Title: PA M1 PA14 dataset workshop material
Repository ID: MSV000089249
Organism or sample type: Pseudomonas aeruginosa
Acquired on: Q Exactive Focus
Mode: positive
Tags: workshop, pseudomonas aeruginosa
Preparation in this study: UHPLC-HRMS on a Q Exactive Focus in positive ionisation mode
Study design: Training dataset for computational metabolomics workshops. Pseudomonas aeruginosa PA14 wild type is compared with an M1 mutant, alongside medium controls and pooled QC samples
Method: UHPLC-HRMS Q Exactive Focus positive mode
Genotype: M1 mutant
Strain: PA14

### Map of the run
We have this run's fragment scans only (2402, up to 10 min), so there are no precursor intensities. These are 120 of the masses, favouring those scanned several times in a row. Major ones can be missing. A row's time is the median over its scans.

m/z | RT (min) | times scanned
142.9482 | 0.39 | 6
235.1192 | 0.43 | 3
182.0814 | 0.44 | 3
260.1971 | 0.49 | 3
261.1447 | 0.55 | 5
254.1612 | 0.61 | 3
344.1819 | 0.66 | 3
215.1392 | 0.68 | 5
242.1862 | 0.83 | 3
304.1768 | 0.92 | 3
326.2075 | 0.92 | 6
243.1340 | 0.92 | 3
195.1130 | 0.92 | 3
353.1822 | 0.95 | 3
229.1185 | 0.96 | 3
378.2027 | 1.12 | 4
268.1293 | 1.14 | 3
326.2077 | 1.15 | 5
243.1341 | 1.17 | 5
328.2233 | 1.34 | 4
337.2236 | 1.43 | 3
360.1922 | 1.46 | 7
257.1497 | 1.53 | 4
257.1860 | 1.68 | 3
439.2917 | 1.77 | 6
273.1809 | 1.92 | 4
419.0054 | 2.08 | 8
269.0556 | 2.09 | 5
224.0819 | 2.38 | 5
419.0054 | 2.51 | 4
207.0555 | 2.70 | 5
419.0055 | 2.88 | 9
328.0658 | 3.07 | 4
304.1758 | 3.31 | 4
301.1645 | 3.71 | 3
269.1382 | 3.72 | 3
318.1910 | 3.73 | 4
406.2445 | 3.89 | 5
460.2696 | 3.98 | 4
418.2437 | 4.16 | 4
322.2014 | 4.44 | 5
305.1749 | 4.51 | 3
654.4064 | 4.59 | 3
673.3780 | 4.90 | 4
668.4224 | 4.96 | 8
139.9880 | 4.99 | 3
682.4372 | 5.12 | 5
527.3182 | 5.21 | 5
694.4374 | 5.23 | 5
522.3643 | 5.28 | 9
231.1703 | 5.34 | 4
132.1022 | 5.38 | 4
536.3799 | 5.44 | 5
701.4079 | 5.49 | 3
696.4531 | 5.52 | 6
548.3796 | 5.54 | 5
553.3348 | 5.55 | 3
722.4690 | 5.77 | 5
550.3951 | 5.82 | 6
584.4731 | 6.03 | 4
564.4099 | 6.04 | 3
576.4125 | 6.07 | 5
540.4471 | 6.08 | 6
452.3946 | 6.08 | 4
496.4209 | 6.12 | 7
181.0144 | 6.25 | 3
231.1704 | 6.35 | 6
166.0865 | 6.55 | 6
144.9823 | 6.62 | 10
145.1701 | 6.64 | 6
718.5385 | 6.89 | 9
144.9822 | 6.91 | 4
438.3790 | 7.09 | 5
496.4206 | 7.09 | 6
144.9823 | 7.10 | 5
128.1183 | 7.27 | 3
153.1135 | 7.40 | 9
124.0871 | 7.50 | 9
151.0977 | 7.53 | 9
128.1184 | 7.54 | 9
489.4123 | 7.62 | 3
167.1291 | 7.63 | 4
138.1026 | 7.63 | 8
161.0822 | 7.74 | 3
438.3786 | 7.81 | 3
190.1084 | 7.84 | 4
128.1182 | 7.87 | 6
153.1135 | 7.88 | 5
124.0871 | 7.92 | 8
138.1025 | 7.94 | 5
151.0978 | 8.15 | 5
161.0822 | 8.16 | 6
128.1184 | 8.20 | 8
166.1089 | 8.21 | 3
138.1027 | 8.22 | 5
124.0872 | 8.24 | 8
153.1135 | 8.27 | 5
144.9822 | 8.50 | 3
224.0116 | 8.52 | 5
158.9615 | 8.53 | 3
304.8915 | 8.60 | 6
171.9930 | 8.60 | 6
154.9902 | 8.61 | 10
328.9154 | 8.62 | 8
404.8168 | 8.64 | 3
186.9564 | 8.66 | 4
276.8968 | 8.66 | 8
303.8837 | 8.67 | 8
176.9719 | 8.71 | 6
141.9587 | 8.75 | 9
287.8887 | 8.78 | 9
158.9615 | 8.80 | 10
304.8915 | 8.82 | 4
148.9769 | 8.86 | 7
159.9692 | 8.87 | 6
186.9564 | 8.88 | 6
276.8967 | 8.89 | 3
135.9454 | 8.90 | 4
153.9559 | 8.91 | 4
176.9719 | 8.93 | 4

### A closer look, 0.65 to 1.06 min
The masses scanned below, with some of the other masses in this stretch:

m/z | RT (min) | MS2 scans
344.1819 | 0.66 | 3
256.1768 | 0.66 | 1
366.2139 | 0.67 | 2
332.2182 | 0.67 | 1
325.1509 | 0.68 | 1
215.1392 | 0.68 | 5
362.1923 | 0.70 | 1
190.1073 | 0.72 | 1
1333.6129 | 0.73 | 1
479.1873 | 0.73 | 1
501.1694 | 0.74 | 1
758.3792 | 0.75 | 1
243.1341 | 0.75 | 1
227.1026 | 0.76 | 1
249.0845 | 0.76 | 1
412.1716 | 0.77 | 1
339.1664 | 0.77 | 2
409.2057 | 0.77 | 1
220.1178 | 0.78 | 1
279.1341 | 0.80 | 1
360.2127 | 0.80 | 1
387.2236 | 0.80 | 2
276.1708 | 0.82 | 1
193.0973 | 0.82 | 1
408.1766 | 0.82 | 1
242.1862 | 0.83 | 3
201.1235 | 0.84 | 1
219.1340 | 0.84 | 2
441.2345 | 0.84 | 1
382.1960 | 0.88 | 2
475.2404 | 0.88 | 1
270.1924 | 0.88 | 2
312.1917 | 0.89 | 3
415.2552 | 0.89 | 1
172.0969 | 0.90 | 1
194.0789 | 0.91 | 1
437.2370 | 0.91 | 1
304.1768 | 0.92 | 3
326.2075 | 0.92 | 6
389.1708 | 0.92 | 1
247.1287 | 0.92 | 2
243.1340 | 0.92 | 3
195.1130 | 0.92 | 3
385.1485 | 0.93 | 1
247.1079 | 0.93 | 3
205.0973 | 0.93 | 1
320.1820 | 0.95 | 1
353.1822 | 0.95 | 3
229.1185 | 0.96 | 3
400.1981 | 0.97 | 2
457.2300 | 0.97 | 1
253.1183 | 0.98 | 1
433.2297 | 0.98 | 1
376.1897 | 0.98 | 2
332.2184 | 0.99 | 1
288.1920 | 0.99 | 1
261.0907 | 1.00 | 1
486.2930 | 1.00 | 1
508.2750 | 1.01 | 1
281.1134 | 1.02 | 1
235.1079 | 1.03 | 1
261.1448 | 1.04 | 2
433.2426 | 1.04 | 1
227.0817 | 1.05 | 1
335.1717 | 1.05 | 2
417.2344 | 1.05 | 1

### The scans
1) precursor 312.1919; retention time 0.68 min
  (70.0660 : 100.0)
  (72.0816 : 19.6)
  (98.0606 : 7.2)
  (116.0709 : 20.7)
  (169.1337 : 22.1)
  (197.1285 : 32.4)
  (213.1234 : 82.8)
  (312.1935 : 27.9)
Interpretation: Neutral formula C15H25N3O4 ([M+H]+); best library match Val-pro-pro, SMILES CC(C)C(N)C(=O)N1CCCC1C(=O)N1CCCC1C(=O)O.
Annotated peaks: 312.1935: C15H26N3O4+ precursor | 213.1234: C10H17N2O3+ (piece *N1CCCC1C(=O)N1CCCC1C(=O)O) | 197.1285: C10H17N2O2+ (piece *C(=O)C1CCCN1C(=O)C(N)C(C)C) | 169.1337: C9H17N2O+ (piece *C1CCCN1C(=O)C(N)C(C)C) | 116.0709: C5H10NO2+ (piece *N1CCCC1C(=O)O) | 72.0816: C4H10N+ valine immonium | 70.0660: C4H8N+ pyrrolinium (proline/pyrrolidine immonium)

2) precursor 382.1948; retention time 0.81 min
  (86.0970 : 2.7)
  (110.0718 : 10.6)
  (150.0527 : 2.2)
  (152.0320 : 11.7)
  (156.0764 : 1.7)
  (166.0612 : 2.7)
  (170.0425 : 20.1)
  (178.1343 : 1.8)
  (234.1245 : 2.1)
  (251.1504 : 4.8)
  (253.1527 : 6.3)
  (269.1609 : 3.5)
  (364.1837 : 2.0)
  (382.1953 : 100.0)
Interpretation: Likely formula C16H29N3O6 ([M+Na]+, ion C16H29N3NaO6+). (p = 0.98).
Annotated peaks: 382.1953: C16H29N3NaO6+ precursor | 364.1837: C16H27N3NaO5+ | 253.1527: C11H22N2NaO3+ | 178.1343: C10H16N3+ | 170.0425: C5H9NNaO4+ | 166.0612: C7H8N3O2+ | 156.0764: C6H10N3O2+ | 152.0320: C5H7NNaO3+ | 150.0527: C6H9NNaO2+ | 110.0718: C5H8N3+ | 86.0970: C5H12N+

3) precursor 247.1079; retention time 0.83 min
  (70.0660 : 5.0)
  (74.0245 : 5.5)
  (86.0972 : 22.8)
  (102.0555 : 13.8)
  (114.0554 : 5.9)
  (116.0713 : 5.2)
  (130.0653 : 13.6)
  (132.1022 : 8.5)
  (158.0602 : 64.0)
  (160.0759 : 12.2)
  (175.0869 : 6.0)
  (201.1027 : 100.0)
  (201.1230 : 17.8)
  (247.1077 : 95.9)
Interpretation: Likely formula C13H14N2O3 ([M+H]+, ion C13H15N2O3+). (p = 0.93).
Annotated peaks: 247.1077: C13H15N2O3+ precursor | 201.1027: C12H13N2O+ | 175.0869: C10H11N2O+ | 160.0759: C10H10NO+ | 158.0602: C10H8NO+ | 130.0653: C9H8N+ | 116.0713: C5H10NO2+ | 114.0554: C5H8NO2+ | 102.0555: C4H8NO2+ | 74.0245: C2H4NO2+ | 70.0660: C4H8N+
Possible structures for C13H14N2O3 [M+H]+ (probability): 13% CC1NC(C(=O)O)CC12C(=O)Nc1ccccc12 (in silico) | 87% something else

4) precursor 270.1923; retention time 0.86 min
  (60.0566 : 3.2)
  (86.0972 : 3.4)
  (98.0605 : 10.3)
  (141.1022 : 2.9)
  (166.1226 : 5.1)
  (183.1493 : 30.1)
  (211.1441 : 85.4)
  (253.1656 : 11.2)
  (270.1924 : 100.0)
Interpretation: Likely formula C12H23N5O2 ([M+H]+, ion C12H24N5O2+). (p = 0.99). Likely class: Carboxylic acids and derivatives.
Annotated peaks: 270.1924: C12H24N5O2+ precursor | 253.1656: C12H21N4O2+ | 211.1441: C11H19N2O2+ | 183.1493: C10H19N2O+ | 166.1226: C10H16NO+ | 98.0605: C5H8NO+
Possible structures for C12H23N5O2 [M+H]+ (probability): 44% cyclo(L-Leu-Arg), CC(C)CC1NC(=O)C(CCCNC(=N)N)NC1=O | 7% CCC(C)C1NC(=O)C(CCCNC(=N)N)NC1=O (in silico) | 49% something else

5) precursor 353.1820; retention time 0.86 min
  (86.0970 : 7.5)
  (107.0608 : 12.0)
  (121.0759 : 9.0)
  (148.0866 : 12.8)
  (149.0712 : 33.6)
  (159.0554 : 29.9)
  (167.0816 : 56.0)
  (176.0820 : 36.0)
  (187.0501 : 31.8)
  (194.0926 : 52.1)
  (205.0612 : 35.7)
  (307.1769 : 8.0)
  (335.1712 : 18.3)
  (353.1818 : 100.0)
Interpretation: Likely formula C16H24N4O5 ([M+H]+, ion C16H25N4O5+). (p = 0.94).
Annotated peaks: 353.1818: C16H25N4O5+ precursor | 335.1712: C16H23N4O4+ | 307.1769: C15H23N4O3+ | 205.0612: C10H9N2O3+ | 194.0926: C9H12N3O2+ | 187.0501: C10H7N2O2+ | 176.0820: C9H10N3O+ | 167.0816: C8H11N2O2+ | 159.0554: C9H7N2O+ | 149.0712: C8H9N2O+ | 148.0866: C8H10N3+ | 121.0759: C7H9N2+ | 107.0608: C6H7N2+ | 86.0970: C5H12N+

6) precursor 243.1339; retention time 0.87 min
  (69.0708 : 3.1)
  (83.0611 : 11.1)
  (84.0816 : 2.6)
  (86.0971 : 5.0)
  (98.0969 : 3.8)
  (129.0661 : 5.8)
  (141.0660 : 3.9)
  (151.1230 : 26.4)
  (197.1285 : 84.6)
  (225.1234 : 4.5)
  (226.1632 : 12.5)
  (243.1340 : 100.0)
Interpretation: Likely formula C11H18N2O4 ([M+H]+, ion C11H19N2O4+). (p = 0.96).
Annotated peaks: 243.1340: C11H19N2O4+ precursor | 225.1234: C11H17N2O3+ | 197.1285: C10H17N2O2+ | 151.1230: C9H15N2+ | 141.0660: C6H9N2O2+ | 129.0661: C5H9N2O2+ | 98.0969: C6H12N+ | 86.0971: C5H12N+ | 83.0611: C4H7N2+
Possible structures for C11H18N2O4 [M+H]+ (probability): 11% CC(C)CC(NC(CCC#N)C(=O)O)C(=O)O (in silico) | 3% CC(C)CC(NC1=NC(C(=O)O)CC1)C(=O)O (in silico) | 86% something else

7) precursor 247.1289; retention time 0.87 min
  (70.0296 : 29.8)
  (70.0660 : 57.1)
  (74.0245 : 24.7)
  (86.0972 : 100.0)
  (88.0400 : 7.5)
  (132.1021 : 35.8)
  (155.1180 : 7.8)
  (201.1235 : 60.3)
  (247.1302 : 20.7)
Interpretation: Likely formula C10H18N2O5 ([M+H]+, ion C10H19N2O5+). (p = 0.98).
Annotated peaks: 247.1302: C10H19N2O5+ precursor | 201.1235: C9H17N2O3+ | 155.1180: C8H15N2O+ | 132.1021: C6H14NO2+ | 88.0400: C3H6NO2+ | 86.0972: C5H12N+ | 74.0245: C2H4NO2+ | 70.0660: C4H8N+ | 70.0296: C3H4NO+
Possible structures for C10H18N2O5 [M+H]+ (probability): 43% beta-Aspartylleucine, CC(C)CC(NC(=O)CC(N)C(=O)O)C(=O)O | 3% Asp-Ile, CCC(C)C(NC(=O)C(N)CC(=O)O)C(=O)O | 54% something else

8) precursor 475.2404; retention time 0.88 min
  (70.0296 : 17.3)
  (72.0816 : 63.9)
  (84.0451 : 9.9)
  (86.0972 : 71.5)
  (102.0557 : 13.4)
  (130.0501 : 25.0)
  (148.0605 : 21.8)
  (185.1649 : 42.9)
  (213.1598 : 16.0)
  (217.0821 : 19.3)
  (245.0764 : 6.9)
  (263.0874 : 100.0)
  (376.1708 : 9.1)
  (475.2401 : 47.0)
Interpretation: Likely formula C20H34N4O9 ([M+H]+, ion C20H35N4O9+). (p = 0.98).
Annotated peaks: 475.2401: C20H35N4O9+ precursor | 263.0874: C9H15N2O7+ | 245.0764: C9H13N2O6+ | 217.0821: C8H13N2O5+ | 213.1598: C11H21N2O2+ | 185.1649: C10H21N2O+ | 148.0605: C5H10NO4+ | 130.0501: C5H8NO3+ | 102.0557: C4H8NO2+ | 86.0972: C5H12N+ | 84.0451: C4H6NO+ | 72.0816: C4H10N+ | 70.0296: C3H4NO+

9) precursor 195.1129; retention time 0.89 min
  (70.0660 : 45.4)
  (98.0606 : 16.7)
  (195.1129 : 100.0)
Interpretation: Ion formula C10H15N2O2+; adduct and structure open. May be an in-source fragment. (p = 1.00).
Annotated peaks: 195.1129: C10H15N2O2+ precursor | 98.0606: C5H8NO+ | 70.0660: C4H8N+

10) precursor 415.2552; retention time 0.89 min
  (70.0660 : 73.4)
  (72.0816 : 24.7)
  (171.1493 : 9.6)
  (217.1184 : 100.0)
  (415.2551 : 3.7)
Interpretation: Likely formula C19H34N4O6 ([M+H]+, ion C19H35N4O6+). (p = 0.99).
Annotated peaks: 415.2551: C19H35N4O6+ precursor | 217.1184: C9H17N2O4+ | 171.1493: C9H19N2O+ | 72.0816: C4H10N+ | 70.0660: C4H8N+
Possible structures for C19H34N4O6 [M+H]+ (probability): 20% CC(C)C(N)C(=O)NC(C(=O)N1CCCC1C(=O)NC(C(=O)O)C(C)O)C(C)C (in silico) | 80% something else

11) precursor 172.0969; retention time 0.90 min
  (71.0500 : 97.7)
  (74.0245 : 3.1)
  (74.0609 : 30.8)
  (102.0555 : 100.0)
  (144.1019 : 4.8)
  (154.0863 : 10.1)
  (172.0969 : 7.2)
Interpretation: Likely formula C8H13NO3 ([M+H]+, ion C8H14NO3+). (p = 0.94).
Annotated peaks: 172.0969: C8H14NO3+ precursor | 154.0863: C8H12NO2+ | 144.1019: C7H14NO2+ | 102.0555: C4H8NO2+ | 74.0609: C3H8NO+ | 71.0500: C4H7O+
Possible structures for C8H13NO3 [M+H]+ (probability): 48% C4-homoserine lactone, CCCC(=O)NC1CCOC1=O | 6% CCCC(=O)N1CCC(O)C1=O (in silico) | 4% CCCC(=O)NC1C(=O)OC1C (in silico) | 4% N-[(2R)-1,4-dioxobutan-2-yl]butanamide, CCCC(=O)NC(C=O)CC=O | 38% something else

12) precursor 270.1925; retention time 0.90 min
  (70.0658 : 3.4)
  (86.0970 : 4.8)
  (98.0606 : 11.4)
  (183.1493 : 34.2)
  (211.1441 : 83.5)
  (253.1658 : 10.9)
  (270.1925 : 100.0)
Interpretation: Likely formula C12H23N5O2 ([M+H]+, ion C12H24N5O2+). (p = 0.99).
Annotated peaks: 270.1925: C12H24N5O2+ precursor | 253.1658: C12H21N4O2+ | 211.1441: C11H19N2O2+ | 183.1493: C10H19N2O+ | 98.0606: C5H8NO+ | 86.0970: C5H12N+ | 70.0658: C4H8N+
Possible structures for C12H23N5O2 [M+H]+ (probability): 44% cyclo(L-Leu-Arg), CC(C)CC1NC(=O)C(CCCNC(=N)N)NC1=O | 7% CCC(C)C1NC(=O)C(CCCNC(=N)N)NC1=O (in silico) | 49% something else

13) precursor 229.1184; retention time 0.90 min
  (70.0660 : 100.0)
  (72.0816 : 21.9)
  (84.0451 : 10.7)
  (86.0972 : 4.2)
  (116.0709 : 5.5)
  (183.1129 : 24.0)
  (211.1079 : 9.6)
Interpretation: Likely formula C10H16N2O4 ([M+H]+, ion C10H17N2O4+). (p = 0.96).
Annotated peaks: 211.1079: C10H15N2O3+ | 183.1129: C9H15N2O2+ | 116.0709: C5H10NO2+ | 86.0972: C5H12N+ | 84.0451: C4H6NO+ | 72.0816: C4H10N+ | 70.0660: C4H8N+

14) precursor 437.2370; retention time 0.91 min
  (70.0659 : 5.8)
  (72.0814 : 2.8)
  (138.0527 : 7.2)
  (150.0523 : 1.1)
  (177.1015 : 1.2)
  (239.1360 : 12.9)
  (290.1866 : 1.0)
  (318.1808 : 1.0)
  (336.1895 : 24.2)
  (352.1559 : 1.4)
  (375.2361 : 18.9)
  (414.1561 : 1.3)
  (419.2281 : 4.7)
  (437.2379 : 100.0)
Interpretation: Appears at about the same time as scan 10, and together they fit one molecule, C19H34N4O6, as [M+H]+ there and [M+Na]+ here. So this ion is probably C19H34N4NaO6+.
Annotated peaks: 437.2379: C19H34N4NaO6+ precursor | 419.2281: C19H32N4NaO5+ | 375.2361: C18H32N4NaO3+ | 336.1895: C15H27N3NaO4+ | 290.1866: C16H24N3O2+ | 239.1360: C7H19N4O5+ | 150.0523: C6H9NNaO2+ | 138.0527: C5H9NNaO2+ | 72.0814: C4H10N+ | 70.0659: C4H8N+
Possible structures for C19H34N4O6 [M+Na]+ (probability): 19% CC(C)C(N)C(=O)NC(C(=O)N1CCCC1C(=O)NC(C(=O)O)C(C)O)C(C)C (in silico) | 81% something else

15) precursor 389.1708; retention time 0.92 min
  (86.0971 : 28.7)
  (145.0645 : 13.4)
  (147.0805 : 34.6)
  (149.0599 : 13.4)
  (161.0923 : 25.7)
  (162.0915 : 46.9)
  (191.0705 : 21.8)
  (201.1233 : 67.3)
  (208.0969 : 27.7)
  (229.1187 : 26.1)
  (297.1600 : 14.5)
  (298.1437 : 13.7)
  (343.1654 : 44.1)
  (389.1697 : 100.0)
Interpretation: Likely formula C20H24N2O6 ([M+H]+, ion C20H25N2O6+). (p = 0.79).
Annotated peaks: 389.1697: C20H25N2O6+ precursor | 343.1654: C19H23N2O4+ | 298.1437: C18H20NO3+ | 297.1600: C18H21N2O2+ | 229.1187: C10H17N2O4+ | 208.0969: C11H14NO3+ | 201.1233: C9H17N2O3+ | 191.0705: C11H11O3+ | 162.0915: C10H12NO+ | 161.0923: C6H13N2O3+ | 149.0599: C9H9O2+ | 147.0805: C10H11O+ | 145.0645: C10H9O+ | 86.0971: C5H12N+

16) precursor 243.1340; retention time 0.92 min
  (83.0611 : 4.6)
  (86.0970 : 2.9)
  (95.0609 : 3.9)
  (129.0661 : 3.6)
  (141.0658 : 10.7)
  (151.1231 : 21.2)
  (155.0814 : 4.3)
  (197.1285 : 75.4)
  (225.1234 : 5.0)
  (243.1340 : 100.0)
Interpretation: Likely formula C11H18N2O4 ([M+H]+, ion C11H19N2O4+). (p = 0.98).
Annotated peaks: 243.1340: C11H19N2O4+ precursor | 225.1234: C11H17N2O3+ | 197.1285: C10H17N2O2+ | 155.0814: C7H11N2O2+ | 151.1231: C9H15N2+ | 141.0658: C6H9N2O2+ | 129.0661: C5H9N2O2+ | 95.0609: C5H7N2+ | 83.0611: C4H7N2+
Possible structures for C11H18N2O4 [M+H]+ (probability): 11% CC(C)CC(NC(CCC#N)C(=O)O)C(=O)O (in silico) | 3% CC(C)CC(NC1=NC(C(=O)O)CC1)C(=O)O (in silico) | 86% something else

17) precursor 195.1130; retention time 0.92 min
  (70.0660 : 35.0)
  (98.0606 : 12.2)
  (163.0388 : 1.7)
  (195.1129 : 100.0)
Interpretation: Likely formula C10H14N2O2 ([M+H]+, ion C10H15N2O2+). (p = 0.92).
Annotated peaks: 195.1129: C10H15N2O2+ precursor | 98.0606: C5H8NO+ | 70.0660: C4H8N+
Possible structures for C10H14N2O2 [M+H]+ (probability): 35% O=C1C2CCCN2C(=O)C2CCCN12 | 4% N-(5-methylfuran-2-yl)pyrrolidine-2-carboxamide, Cc1ccc(NC(=O)C2CCCN2)o1 | 61% something else

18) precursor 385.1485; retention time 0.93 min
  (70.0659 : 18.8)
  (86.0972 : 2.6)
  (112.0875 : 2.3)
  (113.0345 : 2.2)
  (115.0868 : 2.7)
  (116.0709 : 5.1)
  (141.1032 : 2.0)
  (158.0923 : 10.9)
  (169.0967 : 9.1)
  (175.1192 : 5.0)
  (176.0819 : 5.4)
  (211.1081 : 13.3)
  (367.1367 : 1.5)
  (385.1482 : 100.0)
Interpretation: Fragments with one fitting formula: 158.0923 C6H12N3O2+, 116.0709 C5H10NO2+, 115.0868 C5H11N2O+, 113.0345 C4H5N2O2+, 112.0875 C5H10N3+. No confident formula. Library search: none.

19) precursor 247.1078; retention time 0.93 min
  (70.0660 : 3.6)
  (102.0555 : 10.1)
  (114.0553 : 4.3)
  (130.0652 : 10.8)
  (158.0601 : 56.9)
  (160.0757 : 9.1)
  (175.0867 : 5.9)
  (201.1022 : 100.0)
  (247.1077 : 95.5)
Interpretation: Ion formula C13H15N2O3+; adduct and structure open. (p = 1.00).
Annotated peaks: 247.1077: C13H15N2O3+ precursor | 201.1022: C12H13N2O+ | 175.0867: C10H11N2O+ | 160.0757: C10H10NO+ | 158.0601: C10H8NO+ | 130.0652: C9H8N+ | 114.0553: C5H8NO2+ | 102.0555: C4H8NO2+

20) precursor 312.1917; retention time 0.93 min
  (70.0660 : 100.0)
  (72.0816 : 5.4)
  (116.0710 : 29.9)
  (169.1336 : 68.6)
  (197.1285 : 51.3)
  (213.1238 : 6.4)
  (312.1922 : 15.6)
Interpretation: Ion formula C15H26N3O4+; adduct and structure open. (p = 1.00).
Annotated peaks: 312.1922: C15H26N3O4+ precursor | 213.1238: C10H17N2O3+ | 197.1285: C10H17N2O2+ | 169.1336: C9H17N2O+ | 116.0710: C5H10NO2+ | 72.0816: C4H10N+ | 70.0660: C4H8N+

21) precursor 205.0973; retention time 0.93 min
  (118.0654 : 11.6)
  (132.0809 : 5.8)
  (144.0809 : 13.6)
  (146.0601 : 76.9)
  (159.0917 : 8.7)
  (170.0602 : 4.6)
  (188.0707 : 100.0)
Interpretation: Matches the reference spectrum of Tryptophan. Formula C11H12N2O2, ion [M+H]+, structure NC(Cc1c[nH]c2ccccc12)C(=O)O. Ambiguous: O=C(O)CNCc1c[nH]c2ccccc12 fits too.
Annotated peaks: 188.0707: C11H10NO2+ | 170.0602: C11H8NO+ | 159.0917: C10H11N2+ | 146.0601: C9H8NO+ | 144.0809: C10H10N+ | 132.0809: C9H10N+ | 118.0654: C8H8N+

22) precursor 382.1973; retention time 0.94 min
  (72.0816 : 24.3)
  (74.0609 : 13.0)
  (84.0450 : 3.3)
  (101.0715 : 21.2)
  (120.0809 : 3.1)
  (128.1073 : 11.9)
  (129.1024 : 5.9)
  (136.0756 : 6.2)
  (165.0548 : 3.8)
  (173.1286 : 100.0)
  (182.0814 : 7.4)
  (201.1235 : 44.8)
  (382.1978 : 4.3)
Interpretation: Likely formula C18H27N3O6 ([M+H]+, ion C18H28N3O6+). (p = 0.97).
Annotated peaks: 382.1978: C18H28N3O6+ precursor | 201.1235: C9H17N2O3+ | 182.0814: C9H12NO3+ | 173.1286: C8H17N2O2+ | 136.0756: C8H10NO+ | 129.1024: C6H13N2O+ | 128.1073: C7H14NO+ | 101.0715: C4H9N2O+ | 74.0609: C3H8NO+ | 72.0816: C4H10N+
Possible structures for C18H27N3O6 [M+H]+ (probability): 50% Thr-Val-Tyr, CC(C)C(NC(=O)C(N)C(C)O)C(=O)NC(Cc1ccc(O)cc1)C(=O)O | 4% Val-Thr-Tyr, CC(C)C(N)C(=O)NC(C(=O)NC(Cc1ccc(O)cc1)C(=O)O)C(C)O | 46% something else

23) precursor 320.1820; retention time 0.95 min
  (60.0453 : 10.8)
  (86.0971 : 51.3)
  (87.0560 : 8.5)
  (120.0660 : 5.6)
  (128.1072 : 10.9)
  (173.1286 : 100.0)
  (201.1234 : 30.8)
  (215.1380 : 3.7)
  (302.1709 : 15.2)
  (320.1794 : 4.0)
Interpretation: Likely formula C13H25N3O6 ([M+H]+, ion C13H26N3O6+). (p = 1.00). Likely class: Polypeptides.
Annotated peaks: 320.1794: C13H26N3O6+ precursor | 302.1709: C13H24N3O5+ | 201.1234: C9H17N2O3+ | 173.1286: C8H17N2O2+ | 128.1072: C7H14NO+ | 120.0660: C4H10NO3+ | 87.0560: C3H7N2O+ | 86.0971: C5H12N+ | 60.0453: C2H6NO+
Possible structures for C13H25N3O6 [M+H]+ (probability): 43% Ser-Ile-Thr, CCC(C)C(NC(=O)C(N)CO)C(=O)NC(C(=O)O)C(C)O | 7% Ser-Leu-Thr, CC(C)CC(NC(=O)C(N)CO)C(=O)NC(C(=O)O)C(C)O | 50% something else

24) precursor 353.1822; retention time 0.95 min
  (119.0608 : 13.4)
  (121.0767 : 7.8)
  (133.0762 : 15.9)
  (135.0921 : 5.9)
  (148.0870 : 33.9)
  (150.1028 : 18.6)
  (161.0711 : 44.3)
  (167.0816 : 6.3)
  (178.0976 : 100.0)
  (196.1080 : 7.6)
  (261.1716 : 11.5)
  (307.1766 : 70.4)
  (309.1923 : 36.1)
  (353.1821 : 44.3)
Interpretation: Likely formula C16H24N4O5 ([M+H]+, ion C16H25N4O5+). (p = 0.96).
Annotated peaks: 353.1821: C16H25N4O5+ precursor | 309.1923: C15H25N4O3+ | 307.1766: C15H23N4O3+ | 261.1716: C14H21N4O+ | 196.1080: C9H14N3O2+ | 178.0976: C9H12N3O+ | 167.0816: C8H11N2O2+ | 161.0711: C9H9N2O+ | 150.1028: C8H12N3+ | 148.0870: C8H10N3+ | 135.0921: C8H11N2+ | 133.0762: C8H9N2+ | 121.0767: C7H9N2+ | 119.0608: C7H7N2+

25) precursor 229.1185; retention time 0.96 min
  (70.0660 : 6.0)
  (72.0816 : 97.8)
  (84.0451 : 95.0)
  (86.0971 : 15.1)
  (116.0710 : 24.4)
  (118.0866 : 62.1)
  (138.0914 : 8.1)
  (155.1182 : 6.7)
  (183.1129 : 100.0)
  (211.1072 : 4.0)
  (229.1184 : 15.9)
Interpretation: Ion formula C10H17N2O4+; adduct and structure open. (p = 1.00). Likely class: Carboxylic acids and derivatives.
Annotated peaks: 229.1184: C10H17N2O4+ precursor | 211.1072: C10H15N2O3+ | 183.1129: C9H15N2O2+ | 155.1182: C8H15N2O+ | 138.0914: C8H12NO+ | 118.0866: C5H12NO2+ | 116.0710: C5H10NO2+ | 86.0971: C5H12N+ | 84.0451: C4H6NO+ | 72.0816: C4H10N+ | 70.0660: C4H8N+

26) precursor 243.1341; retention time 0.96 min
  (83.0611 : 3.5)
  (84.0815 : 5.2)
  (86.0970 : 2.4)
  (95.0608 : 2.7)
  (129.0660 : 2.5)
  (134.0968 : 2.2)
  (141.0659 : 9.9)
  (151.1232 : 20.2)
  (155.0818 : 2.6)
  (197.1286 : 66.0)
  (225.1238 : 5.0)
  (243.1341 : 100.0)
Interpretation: Ion formula C11H19N2O4+; adduct and structure open. (p = 1.00).
Annotated peaks: 243.1341: C11H19N2O4+ precursor | 225.1238: C11H17N2O3+ | 197.1286: C10H17N2O2+ | 151.1232: C9H15N2+ | 141.0659: C6H9N2O2+ | 95.0608: C5H7N2+ | 84.0815: C5H10N+ | 83.0611: C4H7N2+

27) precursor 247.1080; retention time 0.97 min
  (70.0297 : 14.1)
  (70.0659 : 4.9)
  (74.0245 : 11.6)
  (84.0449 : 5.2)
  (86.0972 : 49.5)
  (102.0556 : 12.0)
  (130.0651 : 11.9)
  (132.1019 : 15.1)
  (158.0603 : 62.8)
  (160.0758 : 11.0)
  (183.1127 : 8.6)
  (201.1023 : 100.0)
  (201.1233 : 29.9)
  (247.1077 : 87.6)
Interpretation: Likely formula C13H14N2O3 ([M+H]+, ion C13H15N2O3+). (p = 0.92).
Annotated peaks: 247.1077: C13H15N2O3+ precursor | 201.1023: C12H13N2O+ | 160.0758: C10H10NO+ | 158.0603: C10H8NO+ | 130.0651: C9H8N+ | 102.0556: C4H8NO2+ | 84.0449: C4H6NO+ | 74.0245: C2H4NO2+ | 70.0659: C4H8N+ | 70.0297: C3H4NO+
Possible structures for C13H14N2O3 [M+H]+ (probability): 13% CC1NC(C(=O)O)CC12C(=O)Nc1ccccc12 (in silico) | 87% something else

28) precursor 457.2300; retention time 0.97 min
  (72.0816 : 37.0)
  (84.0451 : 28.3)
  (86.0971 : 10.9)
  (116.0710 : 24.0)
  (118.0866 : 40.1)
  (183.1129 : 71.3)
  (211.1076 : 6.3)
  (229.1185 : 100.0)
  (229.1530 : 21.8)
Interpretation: Elutes with scan 13, and together they fit one molecule, C10H16N2O4, as [M+H]+ there and [2M+H]+ here. That would make the ion C20H33N4O8+.
Annotated peaks: 229.1185: C10H17N2O4+ | 211.1076: C10H15N2O3+ | 183.1129: C9H15N2O2+ | 118.0866: C5H12NO2+ | 116.0710: C5H10NO2+ | 86.0971: C5H12N+ | 84.0451: C4H6NO+ | 72.0816: C4H10N+

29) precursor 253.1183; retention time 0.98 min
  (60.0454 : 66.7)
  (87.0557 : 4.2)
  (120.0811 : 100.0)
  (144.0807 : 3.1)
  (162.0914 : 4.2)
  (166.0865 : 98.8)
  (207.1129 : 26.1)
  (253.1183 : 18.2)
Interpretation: Ser-phe, NC(CO)C(=O)NC(Cc1ccccc1)C(=O)O or a close isomer (C12H16N2O4, [M+H]+). (p = 0.94).
Annotated peaks: 253.1183: C12H17N2O4+ precursor | 207.1129: C11H15N2O2+ | 166.0865: C9H12NO2+ | 162.0914: C10H12NO+ | 120.0811: C8H10N+ | 87.0557: C3H7N2O+ | 60.0454: C2H6NO+

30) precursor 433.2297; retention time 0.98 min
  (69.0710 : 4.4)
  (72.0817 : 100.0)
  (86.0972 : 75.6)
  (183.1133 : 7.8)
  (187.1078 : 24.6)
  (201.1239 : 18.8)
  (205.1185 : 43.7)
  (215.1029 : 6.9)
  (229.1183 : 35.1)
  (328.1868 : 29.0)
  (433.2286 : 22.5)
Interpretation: Likely formula C18H32N4O8 ([M+H]+, ion C18H33N4O8+). (p = 0.99).
Annotated peaks: 433.2286: C18H33N4O8+ precursor | 328.1868: C15H26N3O5+ | 229.1183: C10H17N2O4+ | 215.1029: C9H15N2O4+ | 205.1185: C8H17N2O4+ | 201.1239: C9H17N2O3+ | 187.1078: C8H15N2O3+ | 183.1133: C9H15N2O2+ | 86.0972: C5H12N+ | 72.0817: C4H10N+

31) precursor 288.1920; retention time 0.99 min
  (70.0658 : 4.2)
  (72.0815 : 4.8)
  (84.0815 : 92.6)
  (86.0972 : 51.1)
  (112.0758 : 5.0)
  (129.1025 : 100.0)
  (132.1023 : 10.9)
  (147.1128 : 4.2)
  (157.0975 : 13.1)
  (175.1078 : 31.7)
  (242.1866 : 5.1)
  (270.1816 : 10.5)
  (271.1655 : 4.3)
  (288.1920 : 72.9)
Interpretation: Likely formula C13H25N3O4 ([M+H]+, ion C13H26N3O4+). (p = 0.99).
Annotated peaks: 288.1920: C13H26N3O4+ precursor | 271.1655: C13H23N2O4+ | 270.1816: C13H24N3O3+ | 242.1866: C12H24N3O2+ | 175.1078: C7H15N2O3+ | 157.0975: C7H13N2O2+ | 147.1128: C6H15N2O2+ | 132.1023: C6H14NO2+ | 129.1025: C6H13N2O+ | 112.0758: C6H10NO+ | 86.0972: C5H12N+ | 84.0815: C5H10N+ | 72.0815: C4H10N+ | 70.0658: C4H8N+
Possible structures for C13H25N3O4 [M+H]+ (probability): 8% CC(C)CC(NC(=O)C(CCCCN)NC=O)C(=O)O (in silico) | 4% [(2S)-2-formamidohexanoyl] (2S)-2,6-diaminohexanoate, CCCCC(NC=O)C(=O)OC(=O)C(N)CCCCN | 4% CCC(C)C(NC(=O)C(CCCCN)NC=O)C(=O)O (in silico) | 84% something else

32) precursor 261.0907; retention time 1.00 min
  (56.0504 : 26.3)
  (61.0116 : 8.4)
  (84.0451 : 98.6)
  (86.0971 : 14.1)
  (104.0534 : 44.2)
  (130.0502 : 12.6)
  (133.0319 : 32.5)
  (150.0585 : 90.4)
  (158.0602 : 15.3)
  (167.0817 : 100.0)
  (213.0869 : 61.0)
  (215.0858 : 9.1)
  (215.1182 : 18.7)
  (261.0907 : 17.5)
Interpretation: [M+H]+ of PyroGlu-Met (C10H16N2O4S); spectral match. CSCCC(NC(=O)C1CCC(=O)N1)C(=O)O.
Annotated peaks: 261.0907: C10H17N2O4S+ precursor | 215.0858: C9H15N2O2S+ | 213.0869: C9H13N2O4+ | 167.0817: C8H11N2O2+ | 150.0585: C5H12NO2S+ (piece *NC(CCSC)C(=O)O) | 133.0319: C5H9O2S+ (piece *C(CCSC)C(=O)O) | 130.0502: C5H8NO3+ | 104.0534: C4H10NS+ | 86.0971: C5H12N+ | 84.0451: C4H6NO+ (piece *C1CCC(=O)N1)

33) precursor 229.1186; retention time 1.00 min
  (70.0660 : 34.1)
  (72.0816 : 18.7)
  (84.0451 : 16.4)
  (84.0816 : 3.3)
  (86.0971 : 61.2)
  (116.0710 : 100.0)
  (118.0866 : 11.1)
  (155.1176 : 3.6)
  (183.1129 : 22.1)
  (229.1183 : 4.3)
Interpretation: Likely formula C10H16N2O4 ([M+H]+, ion C10H17N2O4+). (p = 0.90).
Annotated peaks: 229.1183: C10H17N2O4+ precursor | 183.1129: C9H15N2O2+ | 118.0866: C5H12NO2+ | 116.0710: C5H10NO2+ | 86.0971: C5H12N+ | 84.0451: C4H6NO+ | 72.0816: C4H10N+ | 70.0660: C4H8N+
Possible structures for C10H16N2O4 [M+H]+ (probability): 24% Pyroglutamylvaline, CC(C)C(NC(=O)C1CCC(=O)N1)C(=O)O | 3% Hydroxyprolyl-Proline, O=C(O)C1CCCN1C(=O)C1CC(O)CN1 | 3% CC(C)C(N)C(=O)N1C(=O)CCC1C(=O)O | 70% something else

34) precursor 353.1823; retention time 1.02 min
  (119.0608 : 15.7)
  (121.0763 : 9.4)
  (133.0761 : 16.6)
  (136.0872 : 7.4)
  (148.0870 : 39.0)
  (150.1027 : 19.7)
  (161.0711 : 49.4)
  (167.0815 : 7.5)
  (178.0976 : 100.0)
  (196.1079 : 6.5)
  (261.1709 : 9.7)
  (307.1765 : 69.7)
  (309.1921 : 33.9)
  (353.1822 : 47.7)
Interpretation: Likely formula C16H24N4O5 ([M+H]+, ion C16H25N4O5+). (p = 0.96).
Annotated peaks: 353.1822: C16H25N4O5+ precursor | 309.1921: C15H25N4O3+ | 307.1765: C15H23N4O3+ | 196.1079: C9H14N3O2+ | 178.0976: C9H12N3O+ | 167.0815: C8H11N2O2+ | 161.0711: C9H9N2O+ | 150.1027: C8H12N3+ | 148.0870: C8H10N3+ | 136.0872: C7H10N3+ | 133.0761: C8H9N2+ | 121.0763: C7H9N2+ | 119.0608: C7H7N2+

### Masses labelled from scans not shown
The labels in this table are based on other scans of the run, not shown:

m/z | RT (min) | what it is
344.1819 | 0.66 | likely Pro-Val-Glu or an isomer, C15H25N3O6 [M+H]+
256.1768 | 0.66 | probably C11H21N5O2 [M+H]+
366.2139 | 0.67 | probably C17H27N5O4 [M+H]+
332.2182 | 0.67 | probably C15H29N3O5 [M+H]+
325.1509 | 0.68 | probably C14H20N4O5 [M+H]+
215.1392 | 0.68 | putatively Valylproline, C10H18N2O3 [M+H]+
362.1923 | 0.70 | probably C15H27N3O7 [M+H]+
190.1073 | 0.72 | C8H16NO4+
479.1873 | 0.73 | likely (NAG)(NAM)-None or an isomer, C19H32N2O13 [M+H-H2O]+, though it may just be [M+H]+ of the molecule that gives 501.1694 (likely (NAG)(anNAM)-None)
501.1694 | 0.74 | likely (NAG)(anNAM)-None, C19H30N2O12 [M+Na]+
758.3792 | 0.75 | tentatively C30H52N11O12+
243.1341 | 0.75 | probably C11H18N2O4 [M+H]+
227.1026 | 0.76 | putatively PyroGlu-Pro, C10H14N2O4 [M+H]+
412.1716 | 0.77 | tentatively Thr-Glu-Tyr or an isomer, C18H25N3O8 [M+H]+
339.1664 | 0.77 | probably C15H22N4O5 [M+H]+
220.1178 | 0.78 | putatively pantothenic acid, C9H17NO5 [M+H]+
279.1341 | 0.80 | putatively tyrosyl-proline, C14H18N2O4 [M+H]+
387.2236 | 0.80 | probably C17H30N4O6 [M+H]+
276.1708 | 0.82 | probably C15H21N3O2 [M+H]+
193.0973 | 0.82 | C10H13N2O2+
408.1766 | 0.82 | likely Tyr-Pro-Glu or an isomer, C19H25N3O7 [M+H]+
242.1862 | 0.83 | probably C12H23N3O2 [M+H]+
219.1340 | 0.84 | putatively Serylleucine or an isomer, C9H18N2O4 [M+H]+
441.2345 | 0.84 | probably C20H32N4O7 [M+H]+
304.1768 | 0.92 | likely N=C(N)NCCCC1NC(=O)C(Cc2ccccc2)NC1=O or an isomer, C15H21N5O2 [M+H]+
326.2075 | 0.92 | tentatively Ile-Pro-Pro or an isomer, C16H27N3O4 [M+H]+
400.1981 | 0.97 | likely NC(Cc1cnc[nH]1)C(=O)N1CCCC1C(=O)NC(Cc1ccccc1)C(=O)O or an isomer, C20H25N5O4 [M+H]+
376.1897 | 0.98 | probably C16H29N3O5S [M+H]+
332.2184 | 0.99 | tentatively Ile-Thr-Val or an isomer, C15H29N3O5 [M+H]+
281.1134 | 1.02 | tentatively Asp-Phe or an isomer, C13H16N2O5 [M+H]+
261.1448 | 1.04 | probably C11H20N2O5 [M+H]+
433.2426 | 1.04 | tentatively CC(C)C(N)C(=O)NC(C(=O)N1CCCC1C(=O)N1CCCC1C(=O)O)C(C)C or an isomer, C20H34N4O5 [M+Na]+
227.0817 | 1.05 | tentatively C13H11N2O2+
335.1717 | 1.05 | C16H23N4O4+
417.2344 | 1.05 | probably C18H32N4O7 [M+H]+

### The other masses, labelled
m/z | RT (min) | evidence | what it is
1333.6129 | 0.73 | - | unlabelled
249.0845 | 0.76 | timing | probably [M+Na]+ of the molecule that gives 227.1026 (putatively PyroGlu-Pro)
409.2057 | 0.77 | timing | probably [M+Na]+ of the molecule that gives 387.2236 (C17H30N4O6)
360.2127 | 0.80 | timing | probably [M+H]+ of the molecule that gives 382.1960 (C16H29N3O6)
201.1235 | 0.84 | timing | probably [M+H-H2O]+ of the molecule that gives 219.1340 (putatively Serylleucine or an isomer)
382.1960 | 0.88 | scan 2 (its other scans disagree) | probably C16H29N3O6 [M+Na]+
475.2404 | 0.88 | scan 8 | probably C20H34N4O9 [M+H]+
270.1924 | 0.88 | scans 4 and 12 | probably C12H23N5O2 [M+H]+
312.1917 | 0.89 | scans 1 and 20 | putatively Val-pro-pro, C15H25N3O4 [M+H]+
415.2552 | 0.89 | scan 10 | probably C19H34N4O6 [M+H]+
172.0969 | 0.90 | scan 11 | probably C8H13NO3 [M+H]+
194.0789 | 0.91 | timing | probably [M+Na]+ of the molecule that gives 172.0969 (C8H13NO3)
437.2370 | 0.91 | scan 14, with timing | probably [M+Na]+ of the molecule that gives 415.2552 (C19H34N4O6)
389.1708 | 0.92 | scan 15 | probably C20H24N2O6 [M+H]+
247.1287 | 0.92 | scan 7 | probably C10H18N2O5 [M+H]+
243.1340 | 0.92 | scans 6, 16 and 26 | probably C11H18N2O4 [M+H]+
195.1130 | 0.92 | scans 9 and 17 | probably C10H14N2O2 [M+H]+
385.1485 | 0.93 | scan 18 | unlabelled
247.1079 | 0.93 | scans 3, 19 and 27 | probably C13H14N2O3 [M+H]+
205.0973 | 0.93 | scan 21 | putatively Tryptophan or an isomer, C11H12N2O2 [M+H]+
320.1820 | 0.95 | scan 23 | probably C13H25N3O6 [M+H]+
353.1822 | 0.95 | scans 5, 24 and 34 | probably C16H24N4O5 [M+H]+
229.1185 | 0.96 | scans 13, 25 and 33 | probably C10H16N2O4 [M+H]+
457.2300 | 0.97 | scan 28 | C20H33N4O8+
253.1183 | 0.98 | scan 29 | Ser-phe or an isomer, C12H16N2O4 [M+H]+
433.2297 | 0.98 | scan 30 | probably C18H32N4O8 [M+H]+
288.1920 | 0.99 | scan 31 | probably C13H25N3O4 [M+H]+
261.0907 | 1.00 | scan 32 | putatively PyroGlu-Met, C10H16N2O4S [M+H]+
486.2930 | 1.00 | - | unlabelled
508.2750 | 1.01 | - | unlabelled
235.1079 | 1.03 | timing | probably [M+H-H2O]+ of the molecule that gives 253.1183 (Ser-phe or an isomer)

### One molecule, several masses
- At 0.76 min, 2 masses probably come from one molecule, putatively PyroGlu-Pro (C10H14N2O4): 227.1026 [M+H]+ and 249.0845 [M+Na]+.
- At 0.80 min, 2 masses probably come from one molecule, C17H30N4O6: 387.2236 [M+H]+ and 409.2057 [M+Na]+.
- At 0.84 min, 2 masses probably come from one molecule, putatively Serylleucine or an isomer (C9H18N2O4): 219.1340 [M+H]+ and 201.1235 [M+H-H2O]+.
- At 0.88 min, 2 masses probably come from one molecule, C16H29N3O6: 382.1960 [M+Na]+ and 360.2127 [M+H]+.
- At 0.89 min, 2 masses probably come from one molecule, C19H34N4O6: 415.2552 [M+H]+ and 437.2370 [M+Na]+.
- At 0.90 min, 2 masses probably come from one molecule, C8H13NO3: 172.0969 [M+H]+ and 194.0789 [M+Na]+.
- At 0.98 min, 2 masses probably come from one molecule, Ser-phe or an isomer (C12H16N2O4): 253.1183 [M+H]+ and 235.1079 [M+H-H2O]+.